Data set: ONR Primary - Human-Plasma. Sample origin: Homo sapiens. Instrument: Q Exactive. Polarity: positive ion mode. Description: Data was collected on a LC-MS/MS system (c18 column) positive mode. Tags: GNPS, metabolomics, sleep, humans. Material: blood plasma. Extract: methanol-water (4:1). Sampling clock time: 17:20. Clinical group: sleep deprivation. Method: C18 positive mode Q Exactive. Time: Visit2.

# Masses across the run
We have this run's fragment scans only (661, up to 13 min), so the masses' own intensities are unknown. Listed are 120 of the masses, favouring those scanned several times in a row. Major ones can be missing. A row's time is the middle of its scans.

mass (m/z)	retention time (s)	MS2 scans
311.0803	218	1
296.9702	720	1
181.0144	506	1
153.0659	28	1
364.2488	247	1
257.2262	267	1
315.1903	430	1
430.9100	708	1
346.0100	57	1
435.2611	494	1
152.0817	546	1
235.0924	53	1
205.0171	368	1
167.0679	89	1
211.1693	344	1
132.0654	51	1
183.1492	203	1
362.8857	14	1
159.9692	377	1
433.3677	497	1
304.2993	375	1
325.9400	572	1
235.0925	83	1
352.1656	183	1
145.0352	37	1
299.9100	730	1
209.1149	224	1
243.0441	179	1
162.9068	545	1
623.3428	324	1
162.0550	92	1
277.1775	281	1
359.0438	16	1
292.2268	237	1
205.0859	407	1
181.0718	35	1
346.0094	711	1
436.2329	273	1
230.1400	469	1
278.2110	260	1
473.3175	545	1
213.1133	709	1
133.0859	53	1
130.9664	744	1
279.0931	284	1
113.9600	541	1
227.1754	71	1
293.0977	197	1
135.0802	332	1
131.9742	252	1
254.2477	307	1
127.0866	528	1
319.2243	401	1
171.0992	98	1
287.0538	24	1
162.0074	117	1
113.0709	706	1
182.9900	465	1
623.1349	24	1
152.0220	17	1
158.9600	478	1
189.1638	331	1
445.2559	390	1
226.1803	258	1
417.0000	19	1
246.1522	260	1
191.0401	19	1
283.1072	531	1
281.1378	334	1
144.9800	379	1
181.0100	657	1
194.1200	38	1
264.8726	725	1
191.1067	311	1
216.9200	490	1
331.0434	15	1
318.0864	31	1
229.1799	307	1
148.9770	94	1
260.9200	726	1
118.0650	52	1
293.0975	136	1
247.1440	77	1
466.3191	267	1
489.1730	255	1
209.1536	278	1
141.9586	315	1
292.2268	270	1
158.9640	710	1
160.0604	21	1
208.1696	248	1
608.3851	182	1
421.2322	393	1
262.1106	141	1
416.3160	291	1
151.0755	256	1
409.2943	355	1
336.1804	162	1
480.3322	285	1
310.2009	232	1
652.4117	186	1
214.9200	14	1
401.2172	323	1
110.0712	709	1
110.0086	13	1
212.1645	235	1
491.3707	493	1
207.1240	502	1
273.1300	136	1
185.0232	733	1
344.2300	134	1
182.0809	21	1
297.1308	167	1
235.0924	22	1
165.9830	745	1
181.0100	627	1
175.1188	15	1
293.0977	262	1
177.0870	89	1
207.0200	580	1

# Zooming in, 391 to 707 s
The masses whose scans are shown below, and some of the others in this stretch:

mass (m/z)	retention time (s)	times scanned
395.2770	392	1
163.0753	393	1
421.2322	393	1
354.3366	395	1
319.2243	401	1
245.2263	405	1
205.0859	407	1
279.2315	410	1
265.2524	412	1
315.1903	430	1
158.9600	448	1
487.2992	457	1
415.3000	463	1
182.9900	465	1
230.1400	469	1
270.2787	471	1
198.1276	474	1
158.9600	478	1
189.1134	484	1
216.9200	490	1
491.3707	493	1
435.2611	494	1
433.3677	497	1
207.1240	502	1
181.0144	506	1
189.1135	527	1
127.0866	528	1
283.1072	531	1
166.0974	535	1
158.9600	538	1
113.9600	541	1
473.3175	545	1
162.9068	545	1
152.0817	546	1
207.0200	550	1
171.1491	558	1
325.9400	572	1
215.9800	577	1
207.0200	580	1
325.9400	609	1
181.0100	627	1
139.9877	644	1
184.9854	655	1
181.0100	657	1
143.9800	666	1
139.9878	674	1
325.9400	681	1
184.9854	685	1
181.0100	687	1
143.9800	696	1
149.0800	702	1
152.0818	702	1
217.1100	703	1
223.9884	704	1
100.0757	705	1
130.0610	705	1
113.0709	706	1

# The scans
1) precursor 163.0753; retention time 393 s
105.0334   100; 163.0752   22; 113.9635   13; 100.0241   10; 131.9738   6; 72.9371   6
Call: Ion formula C10H11O2+; adduct and structure open. Estimated probability 0.92.

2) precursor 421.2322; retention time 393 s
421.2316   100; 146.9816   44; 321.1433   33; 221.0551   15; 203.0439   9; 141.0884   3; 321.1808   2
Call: Fragment formulas: 321.1433 C12H27NaO6P+, 221.0551 C6H15NaO5P+, 146.9816 C2H5NaO4P+. Likely formula C18H39O7P ([M+Na]+, ion C18H39NaO7P+). Estimated probability 1.00. Likely class: Organic phosphoric acids and derivatives.
Ranked candidates for C18H39O7P [M+Na]+:
- Tri(butoxyethyl)phosphate, CCCCOCCOP(=O)(OCCOCCCC)OCCOCCCC 17%
- none of these 83%

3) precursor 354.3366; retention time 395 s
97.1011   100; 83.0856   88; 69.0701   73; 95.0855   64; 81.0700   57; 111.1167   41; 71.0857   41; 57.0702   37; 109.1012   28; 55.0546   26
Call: Assigned product ions: 97.1011 C7H13+, 83.0856 C6H11+, 69.0701 C5H9+. Ion formula C22H44NO2+; adduct and structure open. Estimated probability 1.00.

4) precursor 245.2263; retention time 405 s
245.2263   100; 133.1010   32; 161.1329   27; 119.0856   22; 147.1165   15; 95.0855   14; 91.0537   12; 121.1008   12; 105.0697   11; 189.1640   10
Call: Fragment formulas: 161.1329 C12H17+, 133.1010 C10H13+, 119.0856 C9H11+. Ion formula C18H29+; adduct and structure open. Estimated probability 1.00.

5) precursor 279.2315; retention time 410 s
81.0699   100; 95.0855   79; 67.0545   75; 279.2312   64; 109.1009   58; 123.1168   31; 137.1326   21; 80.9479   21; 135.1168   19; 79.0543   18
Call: Ion formula C18H31O2+; adduct and structure open. Estimated probability 1.00. Likely class: Fatty Acyls.

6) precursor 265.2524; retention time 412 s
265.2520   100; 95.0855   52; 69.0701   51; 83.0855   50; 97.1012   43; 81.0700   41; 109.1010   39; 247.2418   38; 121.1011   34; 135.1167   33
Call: Lipid FA 18:1 (C18H34O2, [M+H-H2O]+), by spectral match. Belongs to fatty acid.

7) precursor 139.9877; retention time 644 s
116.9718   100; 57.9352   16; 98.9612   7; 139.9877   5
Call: Likely inorganic or metal-containing ion. Estimated probability 0.80.

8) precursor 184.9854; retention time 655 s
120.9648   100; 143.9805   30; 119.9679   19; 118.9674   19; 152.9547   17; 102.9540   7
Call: Likely inorganic or metal-containing ion. Estimated probability 0.80.

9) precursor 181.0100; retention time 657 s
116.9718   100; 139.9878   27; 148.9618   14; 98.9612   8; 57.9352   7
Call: Likely inorganic or metal-containing ion. Estimated probability 0.80.

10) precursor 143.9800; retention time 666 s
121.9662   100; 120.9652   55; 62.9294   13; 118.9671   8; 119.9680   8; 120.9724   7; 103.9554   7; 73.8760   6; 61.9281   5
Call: Likely inorganic or metal-containing ion. Estimated probability 0.80.

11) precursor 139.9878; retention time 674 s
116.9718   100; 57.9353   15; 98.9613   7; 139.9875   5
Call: Likely inorganic or metal-containing ion. Estimated probability 0.80.

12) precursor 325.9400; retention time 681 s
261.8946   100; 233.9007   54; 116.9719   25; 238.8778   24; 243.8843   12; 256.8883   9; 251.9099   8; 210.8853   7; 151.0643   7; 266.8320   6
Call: Likely inorganic or metal-containing ion. Estimated probability 0.80.

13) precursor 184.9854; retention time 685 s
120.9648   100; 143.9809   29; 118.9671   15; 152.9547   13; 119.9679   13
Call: Likely inorganic or metal-containing ion. Estimated probability 0.80.

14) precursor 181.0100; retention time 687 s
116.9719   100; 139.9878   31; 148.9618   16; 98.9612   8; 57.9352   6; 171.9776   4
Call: Likely inorganic or metal-containing ion. Estimated probability 0.80.

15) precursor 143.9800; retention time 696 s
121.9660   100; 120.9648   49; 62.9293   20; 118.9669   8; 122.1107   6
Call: Likely inorganic or metal-containing ion. Estimated probability 0.80.

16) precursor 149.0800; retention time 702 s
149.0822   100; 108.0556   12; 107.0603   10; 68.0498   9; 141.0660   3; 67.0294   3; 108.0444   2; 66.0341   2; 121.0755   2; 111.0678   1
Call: By mass alone: 121.0755 C7H9N2+, 68.0498 C4H6N+, 67.0294 C3H3N2+, 66.0341 C4H4N+.

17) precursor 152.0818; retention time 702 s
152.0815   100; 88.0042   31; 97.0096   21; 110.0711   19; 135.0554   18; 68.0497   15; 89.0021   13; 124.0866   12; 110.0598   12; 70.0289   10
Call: Tentative composition C7H10N3O+. Estimated probability 0.72.

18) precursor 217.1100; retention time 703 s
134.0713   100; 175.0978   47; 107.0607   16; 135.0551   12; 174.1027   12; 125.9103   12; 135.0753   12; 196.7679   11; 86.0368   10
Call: By mass alone: 174.1027 C10H12N3+, 134.0713 C7H8N3+, 107.0607 C6H7N2+.

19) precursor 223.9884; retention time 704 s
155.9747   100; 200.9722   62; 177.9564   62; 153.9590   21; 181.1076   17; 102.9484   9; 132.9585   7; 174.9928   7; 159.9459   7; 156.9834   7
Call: Likely inorganic or metal-containing ion. Estimated probability 0.80.

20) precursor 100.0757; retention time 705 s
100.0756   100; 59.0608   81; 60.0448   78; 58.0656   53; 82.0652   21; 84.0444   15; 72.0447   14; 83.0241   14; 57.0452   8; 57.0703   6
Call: Likely formula C5H9NO ([M+H]+, ion C5H10NO+). Estimated probability 0.86.
Ranked candidates for C5H9NO [M+H]+:
- N-[(Z)-prop-1-enyl]acetamide, CC=CNC(C)=O 7%
- N-prop-1-en-2-ylacetamide, C=C(C)NC(C)=O 5%
- none of these 88%

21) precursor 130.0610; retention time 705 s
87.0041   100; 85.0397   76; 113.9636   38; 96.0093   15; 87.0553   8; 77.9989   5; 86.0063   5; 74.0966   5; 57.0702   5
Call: Fragment formulas: 87.0553 C3H7N2O+, 85.0397 C3H5N2O+. Likely formula C4H7N3O2 ([M+H]+, ion C4H8N3O2+). Some main peaks are unassigned, so the spectrum may be mixed.

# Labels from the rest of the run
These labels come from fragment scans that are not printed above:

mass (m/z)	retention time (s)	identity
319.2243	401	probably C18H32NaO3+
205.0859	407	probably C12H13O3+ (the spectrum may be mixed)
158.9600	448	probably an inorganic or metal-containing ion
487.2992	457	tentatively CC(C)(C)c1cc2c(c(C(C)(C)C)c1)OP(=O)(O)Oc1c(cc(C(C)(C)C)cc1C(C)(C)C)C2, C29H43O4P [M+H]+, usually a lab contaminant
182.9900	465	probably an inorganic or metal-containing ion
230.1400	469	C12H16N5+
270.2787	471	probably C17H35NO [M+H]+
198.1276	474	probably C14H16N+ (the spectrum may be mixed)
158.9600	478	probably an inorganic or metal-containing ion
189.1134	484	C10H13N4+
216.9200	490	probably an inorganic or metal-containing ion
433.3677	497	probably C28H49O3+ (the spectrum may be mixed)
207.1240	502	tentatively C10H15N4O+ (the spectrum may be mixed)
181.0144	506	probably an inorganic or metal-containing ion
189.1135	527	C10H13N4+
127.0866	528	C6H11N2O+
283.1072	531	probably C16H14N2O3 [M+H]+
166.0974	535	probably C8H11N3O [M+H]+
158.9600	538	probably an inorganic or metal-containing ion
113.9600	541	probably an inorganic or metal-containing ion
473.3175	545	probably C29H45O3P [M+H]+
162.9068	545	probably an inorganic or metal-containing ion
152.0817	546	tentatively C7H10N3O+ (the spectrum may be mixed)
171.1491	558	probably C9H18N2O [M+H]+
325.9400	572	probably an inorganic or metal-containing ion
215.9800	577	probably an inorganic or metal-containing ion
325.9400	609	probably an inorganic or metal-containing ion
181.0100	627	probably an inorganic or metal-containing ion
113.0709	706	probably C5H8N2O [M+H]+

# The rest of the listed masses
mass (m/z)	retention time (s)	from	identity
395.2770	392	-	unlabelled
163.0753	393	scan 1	C10H11O2+
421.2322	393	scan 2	probably C18H39O7P [M+Na]+
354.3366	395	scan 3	C22H44NO2+
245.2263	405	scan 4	C18H29+
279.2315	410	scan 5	C18H31O2+
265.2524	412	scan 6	putatively FA 18:1, C18H34O2 [M+H-H2O]+
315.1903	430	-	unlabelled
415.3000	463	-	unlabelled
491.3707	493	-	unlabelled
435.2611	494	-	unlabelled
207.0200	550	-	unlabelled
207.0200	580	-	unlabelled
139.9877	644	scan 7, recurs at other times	probably an inorganic or metal-containing ion (perhaps background, or a peak's tail)
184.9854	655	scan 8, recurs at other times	probably an inorganic or metal-containing ion (perhaps background, or a peak's tail)
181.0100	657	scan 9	probably an inorganic or metal-containing ion
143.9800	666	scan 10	probably an inorganic or metal-containing ion
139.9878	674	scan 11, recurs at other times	probably an inorganic or metal-containing ion (perhaps background, or a peak's tail)
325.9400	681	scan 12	probably an inorganic or metal-containing ion
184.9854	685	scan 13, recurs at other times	probably an inorganic or metal-containing ion (perhaps background, or a peak's tail)
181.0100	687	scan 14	probably an inorganic or metal-containing ion
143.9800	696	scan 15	probably an inorganic or metal-containing ion
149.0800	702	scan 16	unlabelled
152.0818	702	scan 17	tentatively C7H10N3O+
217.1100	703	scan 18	unlabelled
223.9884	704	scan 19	probably an inorganic or metal-containing ion
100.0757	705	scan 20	probably C5H9NO [M+H]+
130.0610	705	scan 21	probably C4H7N3O2 [M+H]+ (the spectrum may be mixed)